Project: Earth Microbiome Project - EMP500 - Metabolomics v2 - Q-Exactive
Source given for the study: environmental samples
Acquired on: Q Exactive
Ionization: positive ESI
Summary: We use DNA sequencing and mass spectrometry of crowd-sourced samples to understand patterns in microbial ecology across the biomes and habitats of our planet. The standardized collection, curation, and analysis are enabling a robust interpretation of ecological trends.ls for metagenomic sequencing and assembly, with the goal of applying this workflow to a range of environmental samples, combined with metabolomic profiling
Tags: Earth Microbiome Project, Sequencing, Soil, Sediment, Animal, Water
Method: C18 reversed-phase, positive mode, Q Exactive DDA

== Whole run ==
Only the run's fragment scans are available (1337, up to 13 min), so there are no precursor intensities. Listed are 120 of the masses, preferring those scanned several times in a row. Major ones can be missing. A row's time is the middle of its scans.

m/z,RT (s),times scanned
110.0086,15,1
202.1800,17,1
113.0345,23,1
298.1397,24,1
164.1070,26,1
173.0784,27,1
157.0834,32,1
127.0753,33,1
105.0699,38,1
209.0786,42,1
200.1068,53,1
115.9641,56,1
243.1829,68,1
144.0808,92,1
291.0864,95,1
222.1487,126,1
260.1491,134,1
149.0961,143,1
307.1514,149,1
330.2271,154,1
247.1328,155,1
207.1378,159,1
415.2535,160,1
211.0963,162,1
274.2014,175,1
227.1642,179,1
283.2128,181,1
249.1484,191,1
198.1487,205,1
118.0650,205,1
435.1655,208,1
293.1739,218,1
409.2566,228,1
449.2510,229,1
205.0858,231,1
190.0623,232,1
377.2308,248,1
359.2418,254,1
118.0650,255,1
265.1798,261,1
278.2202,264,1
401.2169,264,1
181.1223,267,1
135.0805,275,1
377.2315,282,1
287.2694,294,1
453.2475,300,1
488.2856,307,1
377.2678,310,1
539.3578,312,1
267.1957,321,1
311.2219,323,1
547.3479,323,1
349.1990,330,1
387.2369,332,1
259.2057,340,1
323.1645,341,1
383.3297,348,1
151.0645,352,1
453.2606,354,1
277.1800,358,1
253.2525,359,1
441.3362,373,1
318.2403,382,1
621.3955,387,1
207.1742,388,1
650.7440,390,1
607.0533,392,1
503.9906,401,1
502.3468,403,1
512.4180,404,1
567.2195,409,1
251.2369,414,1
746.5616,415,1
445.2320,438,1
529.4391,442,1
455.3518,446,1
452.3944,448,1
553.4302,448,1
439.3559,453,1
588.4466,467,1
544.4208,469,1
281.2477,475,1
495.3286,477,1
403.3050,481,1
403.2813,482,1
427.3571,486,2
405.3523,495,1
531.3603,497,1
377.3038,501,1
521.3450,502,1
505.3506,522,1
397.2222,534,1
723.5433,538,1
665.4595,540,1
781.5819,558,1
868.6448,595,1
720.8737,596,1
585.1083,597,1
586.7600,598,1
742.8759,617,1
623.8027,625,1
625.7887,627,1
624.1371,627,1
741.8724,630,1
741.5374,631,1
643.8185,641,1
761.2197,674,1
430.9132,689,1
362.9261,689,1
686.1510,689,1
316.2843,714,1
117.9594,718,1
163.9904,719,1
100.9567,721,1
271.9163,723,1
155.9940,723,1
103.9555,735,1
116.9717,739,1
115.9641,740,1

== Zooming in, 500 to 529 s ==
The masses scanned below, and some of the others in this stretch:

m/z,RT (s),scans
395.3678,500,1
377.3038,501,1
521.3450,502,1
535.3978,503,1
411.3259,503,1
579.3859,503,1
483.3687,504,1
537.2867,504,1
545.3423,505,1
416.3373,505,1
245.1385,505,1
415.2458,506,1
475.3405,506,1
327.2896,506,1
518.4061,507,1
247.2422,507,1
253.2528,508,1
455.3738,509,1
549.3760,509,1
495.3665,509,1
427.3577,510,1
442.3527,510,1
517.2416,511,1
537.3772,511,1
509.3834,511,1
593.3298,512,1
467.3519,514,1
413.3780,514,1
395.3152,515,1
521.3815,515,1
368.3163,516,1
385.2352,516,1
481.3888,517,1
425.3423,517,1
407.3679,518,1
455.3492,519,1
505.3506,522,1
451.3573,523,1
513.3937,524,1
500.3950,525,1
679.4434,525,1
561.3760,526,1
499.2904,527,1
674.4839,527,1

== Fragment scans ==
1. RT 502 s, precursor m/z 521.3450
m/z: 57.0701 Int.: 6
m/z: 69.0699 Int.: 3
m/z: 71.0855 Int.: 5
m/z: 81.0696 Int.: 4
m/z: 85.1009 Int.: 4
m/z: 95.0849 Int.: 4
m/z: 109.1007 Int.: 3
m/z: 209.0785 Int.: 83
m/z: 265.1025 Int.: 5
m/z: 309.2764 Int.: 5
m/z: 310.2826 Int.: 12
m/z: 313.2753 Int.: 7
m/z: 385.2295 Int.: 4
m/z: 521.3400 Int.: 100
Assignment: Fragments with one fitting formula: 71.0855 C5H11+, 57.0701 C4H9+.

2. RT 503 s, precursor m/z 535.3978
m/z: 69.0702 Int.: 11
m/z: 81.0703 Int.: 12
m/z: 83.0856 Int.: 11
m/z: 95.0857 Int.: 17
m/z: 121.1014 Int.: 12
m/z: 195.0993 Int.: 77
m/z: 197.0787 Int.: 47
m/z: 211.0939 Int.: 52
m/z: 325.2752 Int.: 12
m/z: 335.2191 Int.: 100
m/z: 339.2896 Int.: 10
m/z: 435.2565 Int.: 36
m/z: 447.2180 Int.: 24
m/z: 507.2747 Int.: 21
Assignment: Likely formula C30H56O6 ([M+Na]+, ion C30H56NaO6+). A better scan would help confirm this. Confidence 0.72.
Annotated peaks: 339.2896 C21H39O3+; 335.2191 C18H32NaO4+; 211.0939 C9H16NaO4+; 197.0787 C8H14NaO4+; 195.0993 C9H16NaO3+; 121.1014 C9H13+; 95.0857 C7H11+; 83.0856 C6H11+; 81.0703 C6H9+; 69.0702 C5H9+

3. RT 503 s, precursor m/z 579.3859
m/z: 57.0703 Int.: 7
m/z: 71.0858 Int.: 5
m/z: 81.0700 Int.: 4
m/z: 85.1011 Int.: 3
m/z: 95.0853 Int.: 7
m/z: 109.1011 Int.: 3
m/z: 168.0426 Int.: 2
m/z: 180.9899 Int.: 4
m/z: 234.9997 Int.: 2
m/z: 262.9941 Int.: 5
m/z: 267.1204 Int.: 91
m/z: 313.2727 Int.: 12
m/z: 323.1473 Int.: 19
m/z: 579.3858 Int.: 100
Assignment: Best ion formula, uncertain: C31H56NaO8+.
Annotated peaks: 579.3858 precursor; 323.1473 C15H24NaO6+; 313.2727 C19H37O3+; 267.1204 C12H20NaO5+; 95.0853 C7H11+; 81.0700 C6H9+; 71.0858 C5H11+; 57.0703 C4H9+

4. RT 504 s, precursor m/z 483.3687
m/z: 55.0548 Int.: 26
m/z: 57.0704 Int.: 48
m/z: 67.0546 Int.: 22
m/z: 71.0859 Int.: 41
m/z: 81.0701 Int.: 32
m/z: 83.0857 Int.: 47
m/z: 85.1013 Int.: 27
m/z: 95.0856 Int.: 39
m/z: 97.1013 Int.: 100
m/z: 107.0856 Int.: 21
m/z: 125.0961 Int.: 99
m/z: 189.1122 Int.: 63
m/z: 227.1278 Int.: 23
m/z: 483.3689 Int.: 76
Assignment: Tentative formulas, best first: C28H51O6+, score 0.85. If right, neutral C28H50O6, [M+H]+. If C28H51O6+: assigned ions: 227.1278 C12H19O4+, 189.1122 C9H17O4+, 125.0961 C8H13O+, 107.0856 C8H11+, 97.1013 C7H13+, 95.0856 C7H11+, 85.1013 C6H13+, 83.0857 C6H11+, 81.0701 C6H9+, 71.0859 C5H11+, 67.0546 C5H7+, 57.0704 C4H9+, 55.0548 C4H7+.

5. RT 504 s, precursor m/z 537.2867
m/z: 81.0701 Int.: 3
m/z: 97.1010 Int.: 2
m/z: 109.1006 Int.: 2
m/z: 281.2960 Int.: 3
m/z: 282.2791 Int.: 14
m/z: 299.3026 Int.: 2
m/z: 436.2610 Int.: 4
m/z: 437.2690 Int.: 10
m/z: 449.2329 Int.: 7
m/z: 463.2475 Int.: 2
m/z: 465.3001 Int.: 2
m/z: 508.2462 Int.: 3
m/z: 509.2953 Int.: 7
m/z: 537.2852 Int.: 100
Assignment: Best ion formula, uncertain: C33H37N4O3+. A better scan would help confirm this. Confidence 0.75.
Annotated peaks: 537.2852 precursor; 508.2462 C31H32N4O3+•; 465.3001 C31H37N4+ (loss of C2O3); 449.2329 C29H29N4O+ (loss of C4H8O2); 437.2690 C29H33N4+; 436.2610 C29H32N4+•; 109.1006 C8H13+; 97.1010 C7H13+; 81.0701 C6H9+

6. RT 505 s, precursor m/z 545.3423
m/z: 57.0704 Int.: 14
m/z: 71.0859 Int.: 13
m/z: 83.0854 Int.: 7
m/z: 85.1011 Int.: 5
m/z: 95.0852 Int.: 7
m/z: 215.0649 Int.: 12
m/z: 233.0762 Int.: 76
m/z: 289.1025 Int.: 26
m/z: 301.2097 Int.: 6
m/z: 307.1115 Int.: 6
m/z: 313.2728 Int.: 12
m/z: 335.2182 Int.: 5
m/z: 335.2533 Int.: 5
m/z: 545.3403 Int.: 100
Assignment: Fragments with one fitting formula: 95.0852 C7H11+, 85.1011 C6H13+, 83.0854 C6H11+, 71.0859 C5H11+, 57.0704 C4H9+.

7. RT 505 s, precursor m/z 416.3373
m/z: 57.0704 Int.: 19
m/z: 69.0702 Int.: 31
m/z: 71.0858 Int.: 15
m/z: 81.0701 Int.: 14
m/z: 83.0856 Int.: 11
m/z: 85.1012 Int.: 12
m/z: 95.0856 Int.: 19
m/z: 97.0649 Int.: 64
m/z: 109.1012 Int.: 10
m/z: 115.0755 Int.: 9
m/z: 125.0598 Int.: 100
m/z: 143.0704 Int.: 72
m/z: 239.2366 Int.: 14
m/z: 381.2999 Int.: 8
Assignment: Composition C23H46NO5+; not identified further. Confidence 1.00. Likely class: Fatty Acyls.
Annotated peaks: 381.2999 C23H41O4+ (loss of H2O + NH3); 239.2366 C16H31O+; 143.0704 C7H11O3+; 125.0598 C7H9O2+; 115.0755 C6H11O2+; 109.1012 C8H13+; 97.0649 C6H9O+; 95.0856 C7H11+; 85.1012 C6H13+; 83.0856 C6H11+; 81.0701 C6H9+; 71.0858 C5H11+; 69.0702 C5H9+; 57.0704 C4H9+

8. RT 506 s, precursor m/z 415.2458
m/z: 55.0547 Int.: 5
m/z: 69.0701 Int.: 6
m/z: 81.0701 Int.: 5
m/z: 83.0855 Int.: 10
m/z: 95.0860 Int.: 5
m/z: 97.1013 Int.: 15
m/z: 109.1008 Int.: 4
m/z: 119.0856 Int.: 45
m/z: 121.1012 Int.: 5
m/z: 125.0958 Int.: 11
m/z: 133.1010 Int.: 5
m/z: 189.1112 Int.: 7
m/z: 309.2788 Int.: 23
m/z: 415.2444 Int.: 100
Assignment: Best ion formula, uncertain: C23H36NaO5+. Another ion of the same compound would help confirm this. Confidence 0.56.
Annotated peaks: 415.2444 precursor; 189.1112 C9H17O4+; 133.1010 C10H13+; 125.0958 C8H13O+; 121.1012 C9H13+; 119.0856 C9H11+; 109.1008 C8H13+; 97.1013 C7H13+; 95.0860 C7H11+; 83.0855 C6H11+; 81.0701 C6H9+; 69.0701 C5H9+; 55.0547 C4H7+

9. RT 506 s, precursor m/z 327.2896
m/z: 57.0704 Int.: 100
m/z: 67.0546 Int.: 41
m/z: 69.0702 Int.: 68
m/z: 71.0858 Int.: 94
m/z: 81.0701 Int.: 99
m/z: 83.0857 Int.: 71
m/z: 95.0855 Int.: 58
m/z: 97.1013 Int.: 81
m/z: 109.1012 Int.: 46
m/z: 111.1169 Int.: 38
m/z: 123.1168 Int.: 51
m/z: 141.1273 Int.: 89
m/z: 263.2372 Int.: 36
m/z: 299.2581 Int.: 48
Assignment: Composition C20H39O3+; not identified further. Confidence 1.00.
Annotated peaks: 299.2581 C18H35O3+ (loss of C2H4); 263.2372 C18H31O+; 141.1273 C9H17O+; 123.1168 C9H15+; 111.1169 C8H15+; 109.1012 C8H13+; 97.1013 C7H13+; 95.0855 C7H11+; 83.0857 C6H11+; 81.0701 C6H9+; 71.0858 C5H11+; 69.0702 C5H9+; 67.0546 C5H7+; 57.0704 C4H9+

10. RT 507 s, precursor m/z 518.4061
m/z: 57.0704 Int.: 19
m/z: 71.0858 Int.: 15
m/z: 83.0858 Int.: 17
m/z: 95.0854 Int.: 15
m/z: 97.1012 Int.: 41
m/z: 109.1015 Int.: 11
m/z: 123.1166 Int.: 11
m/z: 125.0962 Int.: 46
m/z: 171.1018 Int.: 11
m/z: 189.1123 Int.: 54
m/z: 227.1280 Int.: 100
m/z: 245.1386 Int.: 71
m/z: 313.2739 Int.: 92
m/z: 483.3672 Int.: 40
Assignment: Best ion formula, uncertain: C28H56NO7+.
Annotated peaks: 483.3672 C28H51O6+ (loss of H2O + NH3); 313.2739 C19H37O3+; 245.1386 C12H21O5+; 227.1280 C12H19O4+; 189.1123 C9H17O4+; 171.1018 C9H15O3+; 125.0962 C8H13O+; 123.1166 C9H15+; 109.1015 C8H13+; 97.1012 C7H13+; 95.0854 C7H11+; 83.0858 C6H11+; 71.0858 C5H11+; 57.0704 C4H9+

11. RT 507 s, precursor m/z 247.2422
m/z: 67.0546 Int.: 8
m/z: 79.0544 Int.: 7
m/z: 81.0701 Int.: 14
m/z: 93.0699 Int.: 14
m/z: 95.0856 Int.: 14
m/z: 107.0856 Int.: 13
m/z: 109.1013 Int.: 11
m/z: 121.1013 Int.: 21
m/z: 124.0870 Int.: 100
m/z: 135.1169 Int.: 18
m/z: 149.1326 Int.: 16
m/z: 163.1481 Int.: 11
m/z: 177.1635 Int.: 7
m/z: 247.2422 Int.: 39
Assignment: Composition C18H31+; not identified further. Confidence 1.00.
Possible structures (probability): octadeca-7,9,12-trien-6-ol, CCCCCC=CCC=CC=CC(O)CCCCC as [M+H-H2O]+, p=0.16; octadeca-9,12,15-trien-8-ol, CCC=CCC=CCC=CC(O)CCCCCCC as [M+H-H2O]+, p=0.08; octadeca-3,6,9,12-tetraene, CCC=CCC=CCC=CCC=CCCCCC as [M+H]+, p=0.06; other, p=0.70
Annotated peaks: 247.2422 precursor; 177.1635 C13H21+ (loss of C5H10); 163.1481 C12H19+ (loss of C6H12); 149.1326 C11H17+ (loss of C7H14); 135.1169 C10H15+; 121.1013 C9H13+; 109.1013 C8H13+; 107.0856 C8H11+; 95.0856 C7H11+; 93.0699 C7H9+; 81.0701 C6H9+; 79.0544 C6H7+; 67.0546 C5H7+

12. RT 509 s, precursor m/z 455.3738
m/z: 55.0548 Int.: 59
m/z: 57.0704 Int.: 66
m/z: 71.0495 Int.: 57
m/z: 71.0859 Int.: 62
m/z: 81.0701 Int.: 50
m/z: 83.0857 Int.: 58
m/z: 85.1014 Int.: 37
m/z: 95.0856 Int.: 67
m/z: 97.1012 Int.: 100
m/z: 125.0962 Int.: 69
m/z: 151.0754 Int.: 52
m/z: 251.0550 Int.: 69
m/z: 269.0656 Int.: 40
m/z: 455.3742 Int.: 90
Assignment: Best ion formula, uncertain: C27H51O5+. Confidence 0.88.
Annotated peaks: 455.3742 precursor; 151.0754 C9H11O2+; 125.0962 C8H13O+; 97.1012 C7H13+; 95.0856 C7H11+; 85.1014 C6H13+; 83.0857 C6H11+; 81.0701 C6H9+; 71.0859 C5H11+; 71.0495 C4H7O+; 57.0704 C4H9+; 55.0548 C4H7+

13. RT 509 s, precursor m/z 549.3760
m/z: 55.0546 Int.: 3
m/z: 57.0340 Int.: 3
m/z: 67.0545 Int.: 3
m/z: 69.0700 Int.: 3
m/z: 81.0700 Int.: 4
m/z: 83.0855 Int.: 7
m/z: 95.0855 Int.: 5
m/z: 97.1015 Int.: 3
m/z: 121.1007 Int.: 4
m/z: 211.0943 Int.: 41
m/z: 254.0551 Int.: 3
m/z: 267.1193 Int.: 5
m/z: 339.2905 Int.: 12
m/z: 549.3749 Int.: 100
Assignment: Best ion formula, uncertain: C30H54NaO7+.
Annotated peaks: 549.3749 precursor; 339.2905 C21H39O3+; 211.0943 C9H16NaO4+; 121.1007 C9H13+; 97.1015 C7H13+; 95.0855 C7H11+; 83.0855 C6H11+; 81.0700 C6H9+; 69.0700 C5H9+; 67.0545 C5H7+; 57.0340 C3H5O+; 55.0546 C4H7+

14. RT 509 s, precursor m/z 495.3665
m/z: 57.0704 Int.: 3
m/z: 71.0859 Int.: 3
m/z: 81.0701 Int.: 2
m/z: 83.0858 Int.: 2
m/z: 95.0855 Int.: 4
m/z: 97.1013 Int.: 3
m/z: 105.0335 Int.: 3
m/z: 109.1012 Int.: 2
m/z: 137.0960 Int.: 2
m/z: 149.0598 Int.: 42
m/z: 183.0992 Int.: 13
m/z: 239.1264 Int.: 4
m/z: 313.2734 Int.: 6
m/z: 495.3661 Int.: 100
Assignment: Best ion formula, uncertain: C29H51O6+. Another ion of the same compound would help confirm this. Confidence 0.52.
Annotated peaks: 495.3661 precursor; 313.2734 C19H37O3+; 149.0598 C9H9O2+; 137.0960 C9H13O+; 109.1012 C8H13+; 105.0335 C7H5O+; 97.1013 C7H13+; 95.0855 C7H11+; 83.0858 C6H11+; 81.0701 C6H9+; 71.0859 C5H11+; 57.0704 C4H9+

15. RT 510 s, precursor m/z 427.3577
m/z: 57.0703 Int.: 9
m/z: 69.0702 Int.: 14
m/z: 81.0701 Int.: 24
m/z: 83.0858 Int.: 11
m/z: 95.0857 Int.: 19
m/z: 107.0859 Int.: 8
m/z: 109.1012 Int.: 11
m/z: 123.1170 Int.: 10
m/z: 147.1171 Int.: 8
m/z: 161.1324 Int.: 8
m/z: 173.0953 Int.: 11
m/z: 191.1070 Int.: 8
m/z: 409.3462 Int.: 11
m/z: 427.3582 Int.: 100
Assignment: Composition C29H47O2+; not identified further. Confidence 0.98. Likely class: Steroids and steroid derivatives.
Possible structures for C29H46O2 [M+H]+ (probability): CCC(CCC(C)C1CCC2(C)C1CCC1C2CC(=O)C2=CC(=O)CCC21C)C(C)C, p=0.07; CCC(CCC(C)C1CCC2C3=CC(=O)C4CC(=O)CCC4(C)C3CCC21C)C(C)C (in silico), p=0.06; other, p=0.87
Annotated peaks: 427.3582 precursor; 409.3462 C29H45O+ (loss of H2O); 191.1070 C12H15O2+; 173.0953 C12H13O+; 161.1324 C12H17+; 147.1171 C11H15+; 123.1170 C9H15+; 109.1012 C8H13+; 107.0859 C8H11+; 95.0857 C7H11+; 83.0858 C6H11+; 81.0701 C6H9+; 69.0702 C5H9+; 57.0703 C4H9+

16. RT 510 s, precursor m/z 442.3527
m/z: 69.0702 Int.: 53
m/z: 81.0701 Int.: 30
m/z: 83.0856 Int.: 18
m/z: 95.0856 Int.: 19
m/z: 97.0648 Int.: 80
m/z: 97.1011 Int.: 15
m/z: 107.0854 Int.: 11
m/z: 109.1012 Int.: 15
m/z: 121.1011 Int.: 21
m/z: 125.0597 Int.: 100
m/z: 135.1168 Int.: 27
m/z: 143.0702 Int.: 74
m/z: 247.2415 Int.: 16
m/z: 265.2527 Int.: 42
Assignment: Composition C25H48NO5+; not identified further. Confidence 1.00.
Annotated peaks: 265.2527 C18H33O+; 247.2415 C18H31+; 143.0702 C7H11O3+; 135.1168 C10H15+; 125.0597 C7H9O2+; 121.1011 C9H13+; 109.1012 C8H13+; 107.0854 C8H11+; 97.1011 C7H13+; 97.0648 C6H9O+; 95.0856 C7H11+; 83.0856 C6H11+; 81.0701 C6H9+; 69.0702 C5H9+

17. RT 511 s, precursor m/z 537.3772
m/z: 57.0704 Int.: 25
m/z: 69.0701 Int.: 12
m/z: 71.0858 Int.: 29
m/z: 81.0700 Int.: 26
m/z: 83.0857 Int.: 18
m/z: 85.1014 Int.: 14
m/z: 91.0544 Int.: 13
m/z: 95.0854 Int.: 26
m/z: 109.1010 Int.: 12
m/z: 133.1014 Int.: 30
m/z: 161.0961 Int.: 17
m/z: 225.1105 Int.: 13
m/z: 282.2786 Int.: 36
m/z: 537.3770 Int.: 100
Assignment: Fragments with one fitting formula: 133.1014 C10H13+, 109.1010 C8H13+, 95.0854 C7H11+, 91.0544 C7H7+, 85.1014 C6H13+, 83.0857 C6H11+, 81.0700 C6H9+, 71.0858 C5H11+, 69.0701 C5H9+, 57.0704 C4H9+.

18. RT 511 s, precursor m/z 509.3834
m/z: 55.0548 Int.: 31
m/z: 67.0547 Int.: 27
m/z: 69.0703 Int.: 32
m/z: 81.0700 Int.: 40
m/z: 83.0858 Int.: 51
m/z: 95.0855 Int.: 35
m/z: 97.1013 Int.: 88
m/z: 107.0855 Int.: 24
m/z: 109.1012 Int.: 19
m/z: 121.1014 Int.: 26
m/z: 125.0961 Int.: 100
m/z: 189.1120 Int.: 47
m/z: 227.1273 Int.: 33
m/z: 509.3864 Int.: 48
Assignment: Best ion formula, uncertain: C30H53O6+. Confidence 0.59.
Annotated peaks: 509.3864 precursor; 227.1273 C12H19O4+; 189.1120 C9H17O4+; 125.0961 C8H13O+; 121.1014 C9H13+; 109.1012 C8H13+; 107.0855 C8H11+; 97.1013 C7H13+; 95.0855 C7H11+; 83.0858 C6H11+; 81.0700 C6H9+; 69.0703 C5H9+; 67.0547 C5H7+; 55.0548 C4H7+

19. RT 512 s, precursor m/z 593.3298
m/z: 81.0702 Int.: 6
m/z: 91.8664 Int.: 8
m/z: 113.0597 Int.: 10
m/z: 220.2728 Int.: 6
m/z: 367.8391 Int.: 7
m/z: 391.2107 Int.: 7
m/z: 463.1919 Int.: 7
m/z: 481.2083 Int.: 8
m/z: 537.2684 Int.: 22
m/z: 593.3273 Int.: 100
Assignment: Likely formula C30H50O10 ([M+Na]+, ion C30H50NaO10+). A better scan would help confirm this. Confidence 0.89.
Annotated peaks: 593.3273 precursor; 537.2684 C26H42NaO10+ (loss of C4H8); 391.2107 C22H31O6+; 113.0597 C6H9O2+; 81.0702 C6H9+

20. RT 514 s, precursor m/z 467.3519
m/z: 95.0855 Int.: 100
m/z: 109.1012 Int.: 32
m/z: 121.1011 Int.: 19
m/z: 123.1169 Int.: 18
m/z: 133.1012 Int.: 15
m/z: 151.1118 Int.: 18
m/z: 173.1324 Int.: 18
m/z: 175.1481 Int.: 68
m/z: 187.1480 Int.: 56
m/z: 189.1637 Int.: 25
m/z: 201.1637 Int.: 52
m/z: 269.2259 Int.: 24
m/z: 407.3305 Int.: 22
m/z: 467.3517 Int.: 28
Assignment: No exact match. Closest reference: methyl betulonate, C=C(C)C1CCC2(C(=O)OC)CCC3(C)C(CCC4C5(C)CCC(=O)C(C)(C)C5CCC43C)C12 ([M+H-H2O]+ 451.3571), shifted by +15.9949 (+O). Ion formula C31H47O3+. Reads as an extra oxygen (hydroxylated or oxidized form). The link is tentative.
Annotated peaks: 467.3517 precursor; 407.3305 C29H43O+ (loss of C2H4O2); 201.1637 C15H21+; 189.1637 C14H21+; 187.1480 C14H19+; 175.1481 C13H19+; 173.1324 C13H17+; 151.1118 C10H15O+; 133.1012 C10H13+; 123.1169 C9H15+; 121.1011 C9H13+; 109.1012 C8H13+; 95.0855 C7H11+

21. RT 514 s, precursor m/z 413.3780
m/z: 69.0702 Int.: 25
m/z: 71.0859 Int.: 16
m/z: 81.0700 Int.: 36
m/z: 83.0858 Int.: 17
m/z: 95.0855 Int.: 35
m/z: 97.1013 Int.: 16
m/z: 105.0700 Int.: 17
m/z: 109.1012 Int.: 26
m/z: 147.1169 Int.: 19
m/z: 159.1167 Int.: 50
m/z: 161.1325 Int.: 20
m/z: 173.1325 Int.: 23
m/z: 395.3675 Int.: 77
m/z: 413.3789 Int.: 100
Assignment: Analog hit: 7alpha-Hydroxycholesterol | CC(C)CCCC(C)C1CCC2C3C(O)C=C4CC(O)CCC4(C)C3CCC12C | [M+H-H2O]+ | delta +28.0313 | +C2H4. Ion formula C29H49O+.
Annotated peaks: 413.3789 precursor; 395.3675 C29H47+ (loss of H2O); 173.1325 C13H17+; 161.1325 C12H17+; 159.1167 C12H15+; 147.1169 C11H15+; 109.1012 C8H13+; 105.0700 C8H9+; 97.1013 C7H13+; 95.0855 C7H11+; 83.0858 C6H11+; 81.0700 C6H9+; 71.0859 C5H11+; 69.0702 C5H9+

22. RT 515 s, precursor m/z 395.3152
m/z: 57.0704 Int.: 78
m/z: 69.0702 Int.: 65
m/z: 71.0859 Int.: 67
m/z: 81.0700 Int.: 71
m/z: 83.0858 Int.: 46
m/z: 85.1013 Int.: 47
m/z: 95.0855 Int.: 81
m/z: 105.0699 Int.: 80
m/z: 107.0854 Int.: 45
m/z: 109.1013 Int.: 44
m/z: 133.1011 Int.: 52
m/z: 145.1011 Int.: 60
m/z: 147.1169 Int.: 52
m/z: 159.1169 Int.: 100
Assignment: Composition C24H43O4+; not identified further. Another ion of the same compound would help confirm this. Confidence 0.94.
Annotated peaks: 159.1169 C12H15+; 147.1169 C11H15+; 145.1011 C11H13+; 133.1011 C10H13+; 109.1013 C8H13+; 107.0854 C8H11+; 105.0699 C8H9+; 95.0855 C7H11+; 85.1013 C6H13+; 83.0858 C6H11+; 81.0700 C6H9+; 71.0859 C5H11+; 69.0702 C5H9+; 57.0704 C4H9+

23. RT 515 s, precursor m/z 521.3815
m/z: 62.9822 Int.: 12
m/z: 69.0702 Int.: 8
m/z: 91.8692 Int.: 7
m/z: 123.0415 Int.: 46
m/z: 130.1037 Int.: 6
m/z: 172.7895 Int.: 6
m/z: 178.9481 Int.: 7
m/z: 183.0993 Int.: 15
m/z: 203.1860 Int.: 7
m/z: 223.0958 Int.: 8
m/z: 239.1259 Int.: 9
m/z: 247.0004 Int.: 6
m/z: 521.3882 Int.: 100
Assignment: Tentative formulas, best first: C29H54NaO6+, score 0.23. Fragments with one fitting formula: 69.0702 C5H9+.

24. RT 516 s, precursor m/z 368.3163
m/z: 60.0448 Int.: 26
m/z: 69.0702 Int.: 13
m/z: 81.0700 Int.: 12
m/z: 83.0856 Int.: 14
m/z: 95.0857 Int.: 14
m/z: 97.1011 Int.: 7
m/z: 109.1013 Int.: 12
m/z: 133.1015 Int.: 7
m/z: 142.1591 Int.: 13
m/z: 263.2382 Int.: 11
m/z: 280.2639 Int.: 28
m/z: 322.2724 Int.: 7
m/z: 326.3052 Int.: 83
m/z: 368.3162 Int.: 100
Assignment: Likely formula C22H41NO3 ([M+H]+, ion C22H42NO3+). Confidence 0.71.
Annotated peaks: 368.3162 precursor; 326.3052 C20H40NO2+ (loss of C2H2O); 280.2639 C18H34NO+ (loss of C4H8O2); 142.1591 C9H20N+; 133.1015 C10H13+; 109.1013 C8H13+; 97.1011 C7H13+; 95.0857 C7H11+; 83.0856 C6H11+; 81.0700 C6H9+; 69.0702 C5H9+; 60.0448 C2H6NO+

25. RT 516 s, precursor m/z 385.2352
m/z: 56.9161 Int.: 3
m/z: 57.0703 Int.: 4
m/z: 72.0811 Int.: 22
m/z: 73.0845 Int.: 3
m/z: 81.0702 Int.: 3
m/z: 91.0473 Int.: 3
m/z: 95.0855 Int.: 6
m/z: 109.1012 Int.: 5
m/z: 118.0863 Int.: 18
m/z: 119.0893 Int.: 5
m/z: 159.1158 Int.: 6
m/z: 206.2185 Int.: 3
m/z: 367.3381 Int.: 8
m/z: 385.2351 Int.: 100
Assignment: Best ion formula, uncertain: C22H34NaO4+. A better scan would help confirm this.

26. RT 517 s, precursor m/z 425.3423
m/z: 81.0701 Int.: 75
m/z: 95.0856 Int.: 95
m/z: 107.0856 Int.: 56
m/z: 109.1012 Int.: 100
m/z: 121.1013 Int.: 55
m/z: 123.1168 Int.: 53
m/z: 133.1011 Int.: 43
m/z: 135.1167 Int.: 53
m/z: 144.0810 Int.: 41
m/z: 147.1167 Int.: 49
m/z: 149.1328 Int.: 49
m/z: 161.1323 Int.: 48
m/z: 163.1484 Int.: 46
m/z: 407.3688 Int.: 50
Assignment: Composition C29H45O2+; not identified further. Confidence 0.90. Likely class: Prenol lipids.
Annotated peaks: 163.1484 C12H19+; 161.1323 C12H17+; 149.1328 C11H17+; 147.1167 C11H15+; 135.1167 C10H15+; 133.1011 C10H13+; 123.1168 C9H15+; 121.1013 C9H13+; 109.1012 C8H13+; 107.0856 C8H11+; 95.0856 C7H11+; 81.0701 C6H9+

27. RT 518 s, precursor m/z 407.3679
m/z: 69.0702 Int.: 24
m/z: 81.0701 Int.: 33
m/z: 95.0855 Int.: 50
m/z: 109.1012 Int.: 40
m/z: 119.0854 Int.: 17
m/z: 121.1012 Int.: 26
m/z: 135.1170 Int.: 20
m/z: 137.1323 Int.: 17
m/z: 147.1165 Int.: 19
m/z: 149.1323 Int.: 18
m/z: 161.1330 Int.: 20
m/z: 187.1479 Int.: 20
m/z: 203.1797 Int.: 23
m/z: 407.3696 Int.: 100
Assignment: Tentative formulas, best first: C30H47+, score 0.76. If C30H47+: fragment formulas: 203.1797 C15H23+, 187.1479 C14H19+, 161.1330 C12H17+, 149.1323 C11H17+, 147.1165 C11H15+, 137.1323 C10H17+, 135.1170 C10H15+, 121.1012 C9H13+, 119.0854 C9H11+, 109.1012 C8H13+, 95.0855 C7H11+, 81.0701 C6H9+, 69.0702 C5H9+.

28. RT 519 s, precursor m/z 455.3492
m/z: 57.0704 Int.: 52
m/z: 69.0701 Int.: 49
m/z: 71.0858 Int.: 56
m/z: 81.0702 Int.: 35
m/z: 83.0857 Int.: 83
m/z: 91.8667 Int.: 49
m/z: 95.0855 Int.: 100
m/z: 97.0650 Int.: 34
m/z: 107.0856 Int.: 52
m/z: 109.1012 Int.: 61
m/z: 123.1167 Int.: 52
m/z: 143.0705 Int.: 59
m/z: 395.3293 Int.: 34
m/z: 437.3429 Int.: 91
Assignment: Likely formula C28H48O3 ([M+Na]+, ion C28H48NaO3+). Confidence 0.81. Likely class: Prenol lipids. Another ion of the same compound would help confirm this.
Annotated peaks: 395.3293 C26H44NaO+ (loss of C2H4O2); 143.0705 C7H11O3+; 123.1167 C9H15+; 109.1012 C8H13+; 107.0856 C8H11+; 97.0650 C6H9O+; 95.0855 C7H11+; 83.0857 C6H11+; 81.0702 C6H9+; 71.0858 C5H11+; 69.0701 C5H9+; 57.0704 C4H9+

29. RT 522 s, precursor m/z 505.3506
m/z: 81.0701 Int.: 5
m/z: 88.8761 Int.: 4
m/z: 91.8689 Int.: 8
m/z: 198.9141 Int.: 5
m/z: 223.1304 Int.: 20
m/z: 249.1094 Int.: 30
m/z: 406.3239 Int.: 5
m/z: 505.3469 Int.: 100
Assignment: Likely formula C28H50O6 ([M+Na]+, ion C28H50NaO6+). Another ion of the same compound would help confirm this. Confidence 0.85.
Annotated peaks: 505.3469 precursor; 249.1094 C12H18NaO4+; 223.1304 C11H20NaO3+; 81.0701 C6H9+

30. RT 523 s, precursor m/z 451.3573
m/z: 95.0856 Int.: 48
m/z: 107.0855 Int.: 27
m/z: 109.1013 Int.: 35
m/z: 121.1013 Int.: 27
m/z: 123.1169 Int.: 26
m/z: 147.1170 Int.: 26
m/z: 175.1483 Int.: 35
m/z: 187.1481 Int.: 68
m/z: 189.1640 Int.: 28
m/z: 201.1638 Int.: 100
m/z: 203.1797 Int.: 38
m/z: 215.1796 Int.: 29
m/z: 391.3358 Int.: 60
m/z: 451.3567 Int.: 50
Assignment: Putatively methyl betulonate (C31H48O3, [M+H-H2O]+): C=C(C)C1CCC2(C(=O)OC)CCC3(C)C(CCC4C5(C)CCC(=O)C(C)(C)C5CCC43C)C12. Class: Lipids and lipid-like molecules / Prenol lipids.
Annotated peaks: 451.3567 precursor; 391.3358 C29H43+ (loss of C2H4O2); 215.1796 C16H23+; 203.1797 C15H23+; 201.1638 C15H21+; 189.1640 C14H21+; 187.1481 C14H19+; 175.1483 C13H19+; 147.1170 C11H15+; 123.1169 C9H15+; 121.1013 C9H13+; 109.1013 C8H13+; 107.0855 C8H11+; 95.0856 C7H11+

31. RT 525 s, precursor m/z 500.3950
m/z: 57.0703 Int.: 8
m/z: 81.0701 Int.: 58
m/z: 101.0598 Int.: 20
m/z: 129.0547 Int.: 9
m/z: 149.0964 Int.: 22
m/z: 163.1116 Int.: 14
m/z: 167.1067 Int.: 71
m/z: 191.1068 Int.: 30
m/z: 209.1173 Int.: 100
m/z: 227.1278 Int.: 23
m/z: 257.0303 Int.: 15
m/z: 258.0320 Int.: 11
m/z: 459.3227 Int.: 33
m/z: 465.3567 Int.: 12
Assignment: Appears at about the same time as scan 29, and together they fit one molecule, C28H50O6, as [M+Na]+ there and [M+NH4]+ here. That would make the ion C28H54NO6+.
Annotated peaks: 465.3567 C28H49O5+ (loss of H2O + NH3); 227.1278 C12H19O4+; 209.1173 C12H17O3+; 191.1068 C12H15O2+; 167.1067 C10H15O2+; 163.1116 C11H15O+; 149.0964 C10H13O+; 129.0547 C6H9O3+; 101.0598 C5H9O2+; 81.0701 C6H9+; 57.0703 C4H9+

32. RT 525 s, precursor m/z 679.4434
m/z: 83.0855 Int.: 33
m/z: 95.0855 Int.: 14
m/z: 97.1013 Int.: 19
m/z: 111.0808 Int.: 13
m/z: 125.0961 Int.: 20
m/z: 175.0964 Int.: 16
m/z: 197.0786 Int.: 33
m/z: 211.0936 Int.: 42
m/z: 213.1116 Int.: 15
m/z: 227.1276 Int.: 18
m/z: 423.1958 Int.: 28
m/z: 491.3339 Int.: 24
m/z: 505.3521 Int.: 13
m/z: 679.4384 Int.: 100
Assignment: Fragments with one fitting formula: 125.0961 C8H13O+, 111.0808 C7H11O+, 97.1013 C7H13+, 95.0855 C7H11+, 83.0855 C6H11+.

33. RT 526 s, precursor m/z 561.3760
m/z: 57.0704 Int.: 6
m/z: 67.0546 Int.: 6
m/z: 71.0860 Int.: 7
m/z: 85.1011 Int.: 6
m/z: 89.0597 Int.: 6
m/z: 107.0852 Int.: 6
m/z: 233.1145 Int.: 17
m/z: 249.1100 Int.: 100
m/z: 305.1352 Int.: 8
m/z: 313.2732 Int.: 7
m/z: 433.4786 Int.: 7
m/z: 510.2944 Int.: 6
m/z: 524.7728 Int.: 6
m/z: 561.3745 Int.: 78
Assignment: Best ion formula, uncertain: C31H54NaO7+. Confidence 0.69.
Annotated peaks: 561.3745 precursor; 313.2732 C19H37O3+; 305.1352 C15H22NaO5+; 249.1100 C12H18NaO4+; 233.1145 C12H18NaO3+; 107.0852 C8H11+; 85.1011 C6H13+; 71.0860 C5H11+; 67.0546 C5H7+; 57.0704 C4H9+

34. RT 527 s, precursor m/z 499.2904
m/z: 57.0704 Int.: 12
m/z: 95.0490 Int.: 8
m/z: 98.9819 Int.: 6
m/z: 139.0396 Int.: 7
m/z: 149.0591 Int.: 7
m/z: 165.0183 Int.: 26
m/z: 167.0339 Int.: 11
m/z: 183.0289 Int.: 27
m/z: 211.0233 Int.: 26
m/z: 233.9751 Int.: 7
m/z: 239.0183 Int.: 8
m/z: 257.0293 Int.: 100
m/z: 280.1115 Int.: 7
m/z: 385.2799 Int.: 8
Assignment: Fragments with one fitting formula: 95.0490 C6H7O+, 57.0704 C4H9+.

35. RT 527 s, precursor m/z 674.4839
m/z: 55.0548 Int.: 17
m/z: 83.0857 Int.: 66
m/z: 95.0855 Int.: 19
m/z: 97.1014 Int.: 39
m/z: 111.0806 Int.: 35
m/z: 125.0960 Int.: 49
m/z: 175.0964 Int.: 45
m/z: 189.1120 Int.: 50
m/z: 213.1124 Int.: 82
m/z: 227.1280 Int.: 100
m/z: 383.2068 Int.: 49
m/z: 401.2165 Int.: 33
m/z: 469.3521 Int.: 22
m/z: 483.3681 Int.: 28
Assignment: Best ion formula, uncertain: C36H68NO10+.
Annotated peaks: 483.3681 C28H51O6+; 469.3521 C27H49O6+; 401.2165 C20H33O8+; 227.1280 C12H19O4+; 213.1124 C11H17O4+; 189.1120 C9H17O4+; 175.0964 C8H15O4+; 125.0960 C8H13O+; 111.0806 C7H11O+; 97.1014 C7H13+; 95.0855 C7H11+; 83.0857 C6H11+; 55.0548 C4H7+

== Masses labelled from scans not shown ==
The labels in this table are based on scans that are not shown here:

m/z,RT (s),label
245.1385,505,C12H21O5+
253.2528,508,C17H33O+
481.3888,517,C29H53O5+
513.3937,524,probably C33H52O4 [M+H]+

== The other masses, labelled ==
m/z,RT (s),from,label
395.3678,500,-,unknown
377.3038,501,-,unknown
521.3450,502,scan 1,unknown
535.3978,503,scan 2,probably C30H56O6 [M+Na]+
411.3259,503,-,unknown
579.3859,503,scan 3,tentatively C31H56NaO8+
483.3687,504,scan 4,unknown
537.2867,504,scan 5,tentatively C33H37N4O3+
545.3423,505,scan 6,unknown
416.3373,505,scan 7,C23H46NO5+
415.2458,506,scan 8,tentatively C23H36NaO5+
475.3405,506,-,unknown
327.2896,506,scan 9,C20H39O3+
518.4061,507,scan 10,tentatively C28H56NO7+
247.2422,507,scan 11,C18H31+
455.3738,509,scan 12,tentatively C27H51O5+
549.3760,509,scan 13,tentatively C30H54NaO7+
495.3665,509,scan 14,tentatively C29H51O6+
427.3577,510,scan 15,C29H47O2+
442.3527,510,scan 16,C25H48NO5+
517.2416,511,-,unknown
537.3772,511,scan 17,unknown
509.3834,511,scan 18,tentatively C30H53O6+
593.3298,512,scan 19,probably C30H50O10 [M+Na]+
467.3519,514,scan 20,C31H47O3+
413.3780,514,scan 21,C29H49O+
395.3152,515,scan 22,probably C24H43O4+
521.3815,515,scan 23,unknown
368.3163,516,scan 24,probably C22H41NO3 [M+H]+
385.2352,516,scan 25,tentatively C22H34NaO4+
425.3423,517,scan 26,C29H45O2+
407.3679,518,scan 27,unknown
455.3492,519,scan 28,probably C28H48O3 [M+Na]+
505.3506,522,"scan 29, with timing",probably [M+Na]+ of the molecule that gives 500.3950 (C28H50O6)
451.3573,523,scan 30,"putatively methyl betulonate, C31H48O3 [M+H-H2O]+"
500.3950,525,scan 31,probably C28H50O6 [M+NH4]+
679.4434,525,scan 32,unknown
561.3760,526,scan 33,tentatively C31H54NaO7+
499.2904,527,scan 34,unknown
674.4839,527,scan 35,tentatively C36H68NO10+

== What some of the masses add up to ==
- At 525 s, 2 masses probably come from one molecule, C28H50O6: 500.3950 [M+NH4]+ and 505.3506 [M+Na]+.